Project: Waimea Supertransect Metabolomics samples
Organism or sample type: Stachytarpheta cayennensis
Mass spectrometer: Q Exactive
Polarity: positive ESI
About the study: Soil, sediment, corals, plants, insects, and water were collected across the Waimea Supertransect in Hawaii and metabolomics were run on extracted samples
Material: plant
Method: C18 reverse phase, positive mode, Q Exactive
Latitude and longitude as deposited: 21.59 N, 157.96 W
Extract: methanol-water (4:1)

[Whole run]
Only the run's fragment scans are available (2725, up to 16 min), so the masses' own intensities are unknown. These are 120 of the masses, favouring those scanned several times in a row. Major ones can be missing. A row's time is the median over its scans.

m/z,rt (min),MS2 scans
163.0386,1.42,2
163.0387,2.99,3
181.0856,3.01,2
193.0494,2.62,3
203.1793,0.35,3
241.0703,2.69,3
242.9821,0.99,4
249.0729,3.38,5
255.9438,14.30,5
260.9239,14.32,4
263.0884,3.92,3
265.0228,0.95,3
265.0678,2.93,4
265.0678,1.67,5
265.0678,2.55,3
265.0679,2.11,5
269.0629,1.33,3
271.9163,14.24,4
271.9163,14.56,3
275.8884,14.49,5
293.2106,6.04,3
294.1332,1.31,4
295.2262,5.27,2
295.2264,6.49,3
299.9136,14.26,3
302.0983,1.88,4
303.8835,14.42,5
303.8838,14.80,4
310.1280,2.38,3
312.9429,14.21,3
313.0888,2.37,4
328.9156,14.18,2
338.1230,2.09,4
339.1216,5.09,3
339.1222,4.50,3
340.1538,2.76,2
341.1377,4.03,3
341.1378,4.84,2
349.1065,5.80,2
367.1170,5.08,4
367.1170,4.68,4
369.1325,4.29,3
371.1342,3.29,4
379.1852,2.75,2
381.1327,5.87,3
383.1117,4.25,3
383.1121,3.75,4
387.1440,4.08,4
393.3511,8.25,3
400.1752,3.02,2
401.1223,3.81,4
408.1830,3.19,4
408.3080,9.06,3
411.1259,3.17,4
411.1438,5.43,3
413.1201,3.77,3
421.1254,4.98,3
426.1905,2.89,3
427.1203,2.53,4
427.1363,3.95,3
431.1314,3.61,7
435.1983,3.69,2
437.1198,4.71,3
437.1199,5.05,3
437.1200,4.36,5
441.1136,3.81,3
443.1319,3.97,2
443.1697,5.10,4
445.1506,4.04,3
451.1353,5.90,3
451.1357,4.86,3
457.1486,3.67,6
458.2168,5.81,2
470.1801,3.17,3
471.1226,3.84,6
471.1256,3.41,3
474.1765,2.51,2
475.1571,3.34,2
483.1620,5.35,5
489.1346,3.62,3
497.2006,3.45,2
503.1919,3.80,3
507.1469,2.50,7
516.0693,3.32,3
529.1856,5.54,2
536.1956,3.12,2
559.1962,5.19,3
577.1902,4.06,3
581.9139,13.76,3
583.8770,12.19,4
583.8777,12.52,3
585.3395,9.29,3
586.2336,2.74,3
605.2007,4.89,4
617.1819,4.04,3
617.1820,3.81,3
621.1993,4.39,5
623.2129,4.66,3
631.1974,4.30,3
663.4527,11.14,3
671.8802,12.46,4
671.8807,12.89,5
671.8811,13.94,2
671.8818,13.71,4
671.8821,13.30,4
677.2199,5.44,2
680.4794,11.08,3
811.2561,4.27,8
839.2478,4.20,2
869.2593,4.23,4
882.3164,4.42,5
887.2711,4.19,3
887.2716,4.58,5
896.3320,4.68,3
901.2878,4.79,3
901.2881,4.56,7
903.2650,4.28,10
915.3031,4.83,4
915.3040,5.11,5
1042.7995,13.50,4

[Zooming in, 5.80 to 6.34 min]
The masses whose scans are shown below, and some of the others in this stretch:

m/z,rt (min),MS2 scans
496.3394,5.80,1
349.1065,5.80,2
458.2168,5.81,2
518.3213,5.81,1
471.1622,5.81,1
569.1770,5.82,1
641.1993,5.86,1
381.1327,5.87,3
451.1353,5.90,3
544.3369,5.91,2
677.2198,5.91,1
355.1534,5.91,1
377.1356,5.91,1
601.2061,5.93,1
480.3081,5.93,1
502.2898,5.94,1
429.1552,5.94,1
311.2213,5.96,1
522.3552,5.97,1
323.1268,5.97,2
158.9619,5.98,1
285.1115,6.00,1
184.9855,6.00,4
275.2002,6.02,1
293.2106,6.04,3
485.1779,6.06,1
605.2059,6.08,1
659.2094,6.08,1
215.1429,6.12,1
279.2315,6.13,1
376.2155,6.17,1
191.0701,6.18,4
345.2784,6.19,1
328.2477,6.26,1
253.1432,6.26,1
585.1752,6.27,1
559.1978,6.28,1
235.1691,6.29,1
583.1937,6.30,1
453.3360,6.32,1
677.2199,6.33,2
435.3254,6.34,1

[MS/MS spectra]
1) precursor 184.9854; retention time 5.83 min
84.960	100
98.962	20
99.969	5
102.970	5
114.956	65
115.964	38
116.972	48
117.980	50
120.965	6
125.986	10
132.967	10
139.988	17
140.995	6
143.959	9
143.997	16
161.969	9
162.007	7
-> Reads as inorganic or metal-containing ion.

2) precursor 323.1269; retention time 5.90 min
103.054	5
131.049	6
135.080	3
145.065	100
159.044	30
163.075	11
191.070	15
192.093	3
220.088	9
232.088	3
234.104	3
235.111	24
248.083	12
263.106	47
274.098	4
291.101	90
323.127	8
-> Best ion formula, uncertain: C20H19O4+.
Annotated peaks: m/z 323.127 C20H19O4+ precursor; m/z 291.101 C19H15O3+ (CH4O lost); m/z 263.106 C18H15O2+ (C2H4O2 lost); m/z 248.083 C17H12O2+•; m/z 235.111 C17H15O+ (C3H4O3 lost); m/z 191.070 C11H11O3+ (C9H8O lost); m/z 163.075 C10H11O2+ (C10H8O2 lost); m/z 159.044 C10H7O2+ (C10H12O2 lost); m/z 145.065 C10H9O+ (C10H10O3 lost); m/z 131.049 C9H7O+ (C11H12O3 lost); m/z 103.054 C8H7+

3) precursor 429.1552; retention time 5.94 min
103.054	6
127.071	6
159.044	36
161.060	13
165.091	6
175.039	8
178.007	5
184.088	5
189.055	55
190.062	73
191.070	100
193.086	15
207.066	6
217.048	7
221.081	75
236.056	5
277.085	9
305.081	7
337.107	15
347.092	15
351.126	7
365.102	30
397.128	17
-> C23H25O8+; most likely C23H24O8 as [M+H]+. No structure assigned.
Annotated peaks: m/z 397.128 C22H21O7+ (CH4O lost); m/z 365.102 C21H17O6+; m/z 347.092 C21H15O5+; m/z 337.107 C20H17O5+ (C3H8O3 lost); m/z 277.085 C18H13O3+ (C5H12O5 lost); m/z 221.081 C12H13O4+; m/z 207.066 C11H11O4+; m/z 193.086 C11H13O3+; m/z 191.070 C11H11O3+; m/z 190.062 C11H10O3+•; m/z 189.055 C11H9O3+; m/z 175.039 C10H7O3+; m/z 165.091 C10H13O2+; m/z 161.060 C10H9O2+; m/z 159.044 C10H7O2+; m/z 103.054 C8H7+
Ranked candidates for C23H24O8 [M+H]+: COC(=O)C=Cc1ccc(OCOc2ccc(C=CC(=O)OC)cc2OC)c(OC)c1 0.18; COC(=O)C=Cc1cc(OC)c2c(c1)C(C(=O)OC)C(c1ccc(OC)c(OC)c1)O2 0.07; none of these 0.75

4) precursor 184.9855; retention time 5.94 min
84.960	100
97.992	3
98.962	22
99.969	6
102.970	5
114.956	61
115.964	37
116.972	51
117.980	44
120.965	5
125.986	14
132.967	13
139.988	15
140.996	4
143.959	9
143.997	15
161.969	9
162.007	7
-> Reads as inorganic or metal-containing ion.

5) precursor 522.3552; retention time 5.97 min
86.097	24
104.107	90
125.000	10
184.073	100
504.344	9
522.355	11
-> [M+H]+ of LPC 18:1, C26H52NO7P (rule-based lipid annotation).
Annotated peaks: m/z 522.355 C26H53NO7P+ precursor; m/z 504.344 C26H51NO6P+ (H2O lost); m/z 184.073 C5H15NO4P+; m/z 125.000 C2H6O4P+; m/z 104.107 C5H14NO+; m/z 86.097 C5H12N+

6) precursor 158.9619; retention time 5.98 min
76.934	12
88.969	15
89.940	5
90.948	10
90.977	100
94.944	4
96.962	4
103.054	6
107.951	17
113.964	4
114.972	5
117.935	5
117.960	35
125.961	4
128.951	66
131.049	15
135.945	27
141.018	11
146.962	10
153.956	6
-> Reads as salt cluster ion.

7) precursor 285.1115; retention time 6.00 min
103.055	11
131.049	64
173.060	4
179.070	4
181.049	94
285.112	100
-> C17H17O4+; most likely C17H16O4 as [M+H]+. No structure assigned. Likely class: Flavonoids.
Annotated peaks: m/z 285.112 C17H17O4+ precursor; m/z 181.049 C9H9O4+ (C8H8 lost); m/z 179.070 C10H11O3+ (C7H6O lost); m/z 173.060 C11H9O2+ (C6H8O2 lost); m/z 131.049 C9H7O+ (C8H10O3 lost); m/z 103.055 C8H7+ (C9H10O4 lost)

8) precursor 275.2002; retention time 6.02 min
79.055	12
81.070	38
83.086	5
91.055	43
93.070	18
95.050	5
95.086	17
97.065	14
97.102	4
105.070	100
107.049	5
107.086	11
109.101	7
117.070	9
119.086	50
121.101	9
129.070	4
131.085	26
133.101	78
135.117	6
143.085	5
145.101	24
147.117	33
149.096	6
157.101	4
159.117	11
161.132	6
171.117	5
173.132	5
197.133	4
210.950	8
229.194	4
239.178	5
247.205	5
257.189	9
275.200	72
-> Composition C18H27O2+; not identified further.
Annotated peaks: m/z 275.200 C18H27O2+ precursor; m/z 247.205 C17H27O+ (CO lost); m/z 197.133 C15H17+; m/z 173.132 C13H17+ (C5H10O2 lost); m/z 171.117 C13H15+ (C5H12O2 lost); m/z 161.132 C12H17+ (C6H10O2 lost); m/z 159.117 C12H15+ (C6H12O2 lost); m/z 149.096 C10H13O+ (C8H14O lost); m/z 147.117 C11H15+ (C7H12O2 lost); m/z 145.101 C11H13+ (C7H14O2 lost); m/z 143.085 C11H11+ (C7H16O2 lost); m/z 135.117 C10H15+ (C8H12O2 lost); m/z 133.101 C10H13+ (C8H14O2 lost); m/z 131.085 C10H11+ (C8H16O2 lost); m/z 121.101 C9H13+ (C9H14O2 lost); m/z 119.086 C9H11+ (C9H16O2 lost); m/z 117.070 C9H9+ (C9H18O2 lost); m/z 109.101 C8H13+ (C10H14O2 lost); m/z 107.086 C8H11+ (C10H16O2 lost); m/z 107.049 C7H7O+ (C11H20O lost); m/z 105.070 C8H9+ (C10H18O2 lost); m/z 97.065 C6H9O+ (C12H18O lost); m/z 95.086 C7H11+ (C11H16O2 lost); m/z 95.050 C6H7O+ (C12H20O lost); m/z 93.070 C7H9+ (C11H18O2 lost); m/z 91.055 C7H7+ (C11H20O2 lost); m/z 83.086 C6H11+ (C12H16O2 lost); m/z 81.070 C6H9+ (C12H18O2 lost); m/z 79.055 C6H7+ (C12H20O2 lost)

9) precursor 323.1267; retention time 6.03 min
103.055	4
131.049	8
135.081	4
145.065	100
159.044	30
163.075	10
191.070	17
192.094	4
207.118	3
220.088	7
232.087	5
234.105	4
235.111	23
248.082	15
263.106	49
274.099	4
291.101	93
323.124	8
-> Best ion formula, uncertain: C20H19O4+.
Annotated peaks: m/z 323.124 C20H19O4+ precursor; m/z 291.101 C19H15O3+ (CH4O lost); m/z 263.106 C18H15O2+ (C2H4O2 lost); m/z 235.111 C17H15O+ (C3H4O3 lost); m/z 191.070 C11H11O3+ (C9H8O lost); m/z 163.075 C10H11O2+ (C10H8O2 lost); m/z 159.044 C10H7O2+ (C10H12O2 lost); m/z 145.065 C10H9O+ (C10H10O3 lost); m/z 131.049 C9H7O+ (C11H12O3 lost)

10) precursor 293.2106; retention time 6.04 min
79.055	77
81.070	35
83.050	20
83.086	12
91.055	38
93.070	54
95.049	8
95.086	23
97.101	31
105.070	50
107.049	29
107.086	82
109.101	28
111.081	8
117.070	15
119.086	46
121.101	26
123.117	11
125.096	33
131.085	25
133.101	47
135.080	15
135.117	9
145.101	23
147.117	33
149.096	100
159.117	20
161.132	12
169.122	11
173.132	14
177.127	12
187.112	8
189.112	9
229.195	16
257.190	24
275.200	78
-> Composition C18H29O3+; not identified further. Likely class: Fatty Acyls.
Annotated peaks: m/z 275.200 C18H27O2+ (H2O lost); m/z 257.190 C18H25O+ (2 H2O lost); m/z 229.195 C17H25+ (CH2O2 + H2O lost); m/z 177.127 C12H17O+ (C6H12O2 lost); m/z 173.132 C13H17+ (C5H12O3 lost); m/z 169.122 C10H17O2+ (C8H12O lost); m/z 161.132 C12H17+ (C6H12O3 lost); m/z 159.117 C12H15+ (C6H14O3 lost); m/z 149.096 C10H13O+ (C8H16O2 lost); m/z 147.117 C11H15+ (C7H14O3 lost); m/z 145.101 C11H13+ (C7H16O3 lost); m/z 135.117 C10H15+ (C8H14O3 lost); m/z 135.080 C9H11O+ (C9H18O2 lost); m/z 133.101 C10H13+ (C8H16O3 lost); m/z 131.085 C10H11+ (C8H18O3 lost); m/z 125.096 C8H13O+ (C10H16O2 lost); m/z 123.117 C9H15+ (C9H14O3 lost); m/z 121.101 C9H13+ (C9H16O3 lost); m/z 119.086 C9H11+ (C9H18O3 lost); m/z 117.070 C9H9+ (C9H20O3 lost); m/z 111.081 C7H11O+ (C11H18O2 lost); m/z 109.101 C8H13+ (C10H16O3 lost); m/z 107.086 C8H11+ (C10H18O3 lost); m/z 107.049 C7H7O+ (C11H22O2 lost); m/z 105.070 C8H9+ (C10H20O3 lost); m/z 97.101 C7H13+ (C11H16O3 lost); m/z 95.086 C7H11+ (C11H18O3 lost); m/z 95.049 C6H7O+ (C12H22O2 lost); m/z 93.070 C7H9+; m/z 91.055 C7H7+; m/z 83.086 C6H11+; m/z 83.050 C5H7O+; m/z 81.070 C6H9+; m/z 79.055 C6H7+

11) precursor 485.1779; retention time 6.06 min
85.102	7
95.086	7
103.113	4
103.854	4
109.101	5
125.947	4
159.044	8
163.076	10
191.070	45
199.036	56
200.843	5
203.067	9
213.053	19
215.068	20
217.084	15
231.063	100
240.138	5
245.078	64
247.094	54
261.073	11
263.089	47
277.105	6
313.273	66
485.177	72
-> C24H30NaO9+; most likely C24H30O9 as [M+Na]+. No structure assigned.
Annotated peaks: m/z 485.177 C24H30NaO9+ precursor; m/z 277.105 C13H18NaO5+; m/z 263.089 C12H16NaO5+; m/z 261.073 C12H14NaO5+; m/z 247.094 C12H16NaO4+; m/z 245.078 C12H14NaO4+; m/z 231.063 C11H12NaO4+; m/z 217.084 C11H14NaO3+; m/z 215.068 C11H12NaO3+; m/z 213.053 C11H10NaO3+; m/z 199.036 C10H8NaO3+; m/z 191.070 C11H11O3+; m/z 163.076 C10H11O2+; m/z 159.044 C10H7O2+; m/z 109.101 C8H13+; m/z 95.086 C7H11+; m/z 85.102 C6H13+

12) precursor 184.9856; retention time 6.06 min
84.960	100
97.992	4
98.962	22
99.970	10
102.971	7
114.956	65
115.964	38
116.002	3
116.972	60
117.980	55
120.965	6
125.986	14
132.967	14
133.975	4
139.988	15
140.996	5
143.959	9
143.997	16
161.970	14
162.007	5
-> Reads as inorganic or metal-containing ion.

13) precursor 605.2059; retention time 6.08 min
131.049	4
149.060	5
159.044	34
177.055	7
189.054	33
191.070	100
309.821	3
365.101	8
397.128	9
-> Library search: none. Formula candidates: C31H33N4O7S+, score 0.09.

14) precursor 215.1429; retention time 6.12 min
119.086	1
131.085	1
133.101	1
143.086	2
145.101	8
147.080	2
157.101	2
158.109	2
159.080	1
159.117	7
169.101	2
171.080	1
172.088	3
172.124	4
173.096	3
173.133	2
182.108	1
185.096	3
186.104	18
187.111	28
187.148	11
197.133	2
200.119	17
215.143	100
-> Composition C15H19O+; not identified further.
Annotated peaks: m/z 215.143 C15H19O+ precursor; m/z 200.119 C14H16O+•; m/z 197.133 C15H17+ (H2O lost); m/z 187.148 C14H19+ (CO lost); m/z 187.111 C13H15O+ (C2H4 lost); m/z 186.104 C13H14O+•; m/z 185.096 C13H13O+ (C2H6 lost); m/z 173.133 C13H17+ (C2H2O lost); m/z 173.096 C12H13O+ (C3H6 lost); m/z 172.124 C13H16+•; m/z 172.088 C12H12O+•; m/z 171.080 C12H11O+ (C3H8 lost); m/z 169.101 C13H13+ (C2H6O lost); m/z 159.117 C12H15+ (C3H4O lost); m/z 157.101 C12H13+ (C3H6O lost); m/z 147.080 C10H11O+ (C5H8 lost); m/z 145.101 C11H13+ (C4H6O lost); m/z 143.086 C11H11+ (C4H8O lost); m/z 131.085 C10H11+ (C5H8O lost); m/z 119.086 C9H11+ (C6H8O lost)

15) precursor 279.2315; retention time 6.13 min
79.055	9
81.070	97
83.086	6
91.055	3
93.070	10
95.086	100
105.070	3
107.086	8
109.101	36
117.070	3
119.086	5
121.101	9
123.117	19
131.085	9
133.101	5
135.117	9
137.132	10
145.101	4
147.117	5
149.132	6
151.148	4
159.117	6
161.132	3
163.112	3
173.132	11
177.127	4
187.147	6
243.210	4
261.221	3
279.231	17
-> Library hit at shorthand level: FA 18:3 | C18H30O2 | [M+H]+.
Annotated peaks: m/z 279.231 C18H31O2+ precursor; m/z 261.221 C18H29O+ (H2O lost); m/z 177.127 C12H17O+ (C6H14O lost); m/z 163.112 C11H15O+ (C7H16O lost); m/z 161.132 C12H17+ (C6H14O2 lost); m/z 151.148 C11H19+ (C7H12O2 lost); m/z 149.132 C11H17+ (C7H14O2 lost); m/z 147.117 C11H15+ (C7H16O2 lost); m/z 145.101 C11H13+; m/z 137.132 C10H17+ (C8H14O2 lost); m/z 135.117 C10H15+ (C8H16O2 lost); m/z 133.101 C10H13+ (C8H18O2 lost); m/z 131.085 C10H11+; m/z 123.117 C9H15+ (C9H16O2 lost); m/z 121.101 C9H13+ (C9H18O2 lost); m/z 119.086 C9H11+ (C9H20O2 lost); m/z 117.070 C9H9+; m/z 109.101 C8H13+ (C10H18O2 lost); m/z 107.086 C8H11+ (C10H20O2 lost); m/z 105.070 C8H9+ (C10H22O2 lost); m/z 95.086 C7H11+ (C11H20O2 lost); m/z 93.070 C7H9+ (C11H22O2 lost); m/z 83.086 C6H11+ (C12H20O2 lost); m/z 81.070 C6H9+ (C12H22O2 lost); m/z 79.055 C6H7+

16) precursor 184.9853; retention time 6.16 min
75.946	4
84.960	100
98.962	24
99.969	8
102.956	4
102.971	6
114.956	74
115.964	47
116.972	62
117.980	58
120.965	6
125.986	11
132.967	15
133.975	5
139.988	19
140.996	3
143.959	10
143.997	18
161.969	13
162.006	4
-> Reads as inorganic or metal-containing ion.

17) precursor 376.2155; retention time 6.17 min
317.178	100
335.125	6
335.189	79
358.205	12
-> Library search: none. Formula candidates: C18H34NO5S+, score 0.09. Losses from the precursor: H2O to 358.205.

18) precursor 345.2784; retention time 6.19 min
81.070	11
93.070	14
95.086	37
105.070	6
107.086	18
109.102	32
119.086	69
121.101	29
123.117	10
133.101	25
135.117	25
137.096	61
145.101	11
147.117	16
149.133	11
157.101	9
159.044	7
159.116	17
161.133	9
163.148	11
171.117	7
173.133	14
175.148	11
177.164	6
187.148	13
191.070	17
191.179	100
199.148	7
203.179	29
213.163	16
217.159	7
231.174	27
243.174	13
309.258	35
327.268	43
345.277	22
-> Composition C23H37O2+; not identified further.
Annotated peaks: m/z 345.277 C23H37O2+ precursor; m/z 327.268 C23H35O+ (H2O lost); m/z 309.258 C23H33+ (2 H2O lost); m/z 231.174 C16H23O+ (C7H14O lost); m/z 217.159 C15H21O+ (C8H16O lost); m/z 213.163 C16H21+ (C7H16O2 lost); m/z 203.179 C15H23+ (C8H14O2 lost); m/z 199.148 C15H19+ (C8H18O2 lost); m/z 191.179 C14H23+ (C9H14O2 lost); m/z 187.148 C14H19+ (C9H18O2 lost); m/z 177.164 C13H21+ (C10H16O2 lost); m/z 175.148 C13H19+ (C10H18O2 lost); m/z 173.133 C13H17+ (C10H20O2 lost); m/z 171.117 C13H15+ (C10H22O2 lost); m/z 163.148 C12H19+ (C11H18O2 lost); m/z 161.133 C12H17+ (C11H20O2 lost); m/z 159.116 C12H15+ (C11H22O2 lost); m/z 157.101 C12H13+ (C11H24O2 lost); m/z 149.133 C11H17+ (C12H20O2 lost); m/z 147.117 C11H15+ (C12H22O2 lost); m/z 145.101 C11H13+; m/z 137.096 C9H13O+; m/z 135.117 C10H15+; m/z 133.101 C10H13+; m/z 123.117 C9H15+; m/z 121.101 C9H13+; m/z 119.086 C9H11+; m/z 109.102 C8H13+; m/z 107.086 C8H11+; m/z 105.070 C8H9+; m/z 95.086 C7H11+; m/z 93.070 C7H9+; m/z 81.070 C6H9+

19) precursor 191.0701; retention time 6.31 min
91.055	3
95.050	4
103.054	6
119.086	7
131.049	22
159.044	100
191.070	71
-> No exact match. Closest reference: Sinapyl alcohol, COc1cc(C=CCO)cc(OC)c1O ([M+H-H2O]+ 193.0859), shifted by -2.0157 (-H2). 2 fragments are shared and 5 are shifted. That gives C11H11O3+. The link is tentative.
Annotated peaks: m/z 191.070 C11H11O3+ precursor; m/z 159.044 C10H7O2+ (CH4O lost); m/z 131.049 C9H7O+ (C2H4O2 lost); m/z 119.086 C9H11+ (C2O3 lost); m/z 103.054 C8H7+ (C3H4O3 lost); m/z 95.050 C6H7O+ (C5H4O2 lost); m/z 91.055 C7H7+ (C4H4O3 lost)

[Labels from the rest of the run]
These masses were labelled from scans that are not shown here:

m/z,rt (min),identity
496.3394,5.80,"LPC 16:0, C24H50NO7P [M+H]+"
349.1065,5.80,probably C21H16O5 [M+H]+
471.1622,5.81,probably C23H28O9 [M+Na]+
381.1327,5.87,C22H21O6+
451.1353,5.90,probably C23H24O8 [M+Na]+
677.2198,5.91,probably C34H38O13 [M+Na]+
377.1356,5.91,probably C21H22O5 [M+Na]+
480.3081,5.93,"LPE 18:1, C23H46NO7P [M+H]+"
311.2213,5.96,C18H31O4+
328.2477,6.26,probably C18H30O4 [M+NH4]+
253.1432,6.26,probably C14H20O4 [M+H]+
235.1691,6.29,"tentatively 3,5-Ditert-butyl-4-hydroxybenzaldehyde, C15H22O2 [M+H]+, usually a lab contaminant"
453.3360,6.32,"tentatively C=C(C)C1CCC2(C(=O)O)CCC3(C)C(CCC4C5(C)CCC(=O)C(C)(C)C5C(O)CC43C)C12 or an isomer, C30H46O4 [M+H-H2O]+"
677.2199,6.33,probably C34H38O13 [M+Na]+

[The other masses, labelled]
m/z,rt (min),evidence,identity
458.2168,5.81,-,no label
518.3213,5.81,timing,probably [M+Na]+ of the molecule that gives 496.3394 (LPC 16:0)
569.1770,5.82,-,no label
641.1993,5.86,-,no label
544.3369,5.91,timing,probably [M+Na]+ of the molecule that gives 522.3552 (LPC 18:1)
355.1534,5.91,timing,probably [M+H]+ of the molecule that gives 377.1356 (C21H22O5)
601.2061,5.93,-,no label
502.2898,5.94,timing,probably [M+Na]+ of the molecule that gives 480.3081 (LPE 18:1)
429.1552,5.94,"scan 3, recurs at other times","probably C23H24O8 [M+H]+ (perhaps background, or a peak's tail)"
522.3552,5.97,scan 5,"LPC 18:1, C26H52NO7P [M+H]+"
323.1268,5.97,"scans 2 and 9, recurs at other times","tentatively C20H19O4+ (perhaps background, or a peak's tail)"
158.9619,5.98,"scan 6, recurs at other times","probably a salt cluster ion (perhaps background, or a peak's tail)"
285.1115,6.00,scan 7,probably C17H16O4 [M+H]+
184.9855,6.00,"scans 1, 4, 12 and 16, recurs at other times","probably an inorganic or metal-containing ion (perhaps background, or a peak's tail)"
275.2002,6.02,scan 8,C18H27O2+
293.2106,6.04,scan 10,C18H29O3+
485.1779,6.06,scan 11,probably C24H30O9 [M+Na]+
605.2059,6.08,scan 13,no label
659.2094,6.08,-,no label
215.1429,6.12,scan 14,C15H19O+
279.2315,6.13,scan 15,"putatively FA 18:3, C18H30O2 [M+H]+"
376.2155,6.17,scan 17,no label
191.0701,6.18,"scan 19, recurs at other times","C11H11O3+ (perhaps background, or a peak's tail)"
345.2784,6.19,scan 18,C23H37O2+
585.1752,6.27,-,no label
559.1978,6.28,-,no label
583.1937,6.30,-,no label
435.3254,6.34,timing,probably [M+H-2H2O]+ of the molecule that gives 453.3360 (C30H46O4)

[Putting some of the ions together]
- At 5.80 min, 2 masses probably come from one molecule, LPC 16:0 (C24H50NO7P): 496.3394 [M+H]+ and 518.3213 [M+Na]+.
- At 5.91 min, 2 masses probably come from one molecule, C21H22O5: 377.1356 [M+Na]+ and 355.1534 [M+H]+.
- At 5.93 min, 2 masses probably come from one molecule, LPE 18:1 (C23H46NO7P): 480.3081 [M+H]+ and 502.2898 [M+Na]+.
- At 5.97 min, 2 masses probably come from one molecule, LPC 18:1 (C26H52NO7P): 522.3552 [M+H]+ and 544.3369 [M+Na]+.
- At 6.32 min, 2 masses probably come from one molecule, tentatively C=C(C)C1CCC2(C(=O)O)CCC3(C)C(CCC4C5(C)CCC(=O)C(C)(C)C5C(O)CC43C)C12 or an isomer (C30H46O4): 453.3360 [M+H-H2O]+ and 435.3254 [M+H-2H2O]+.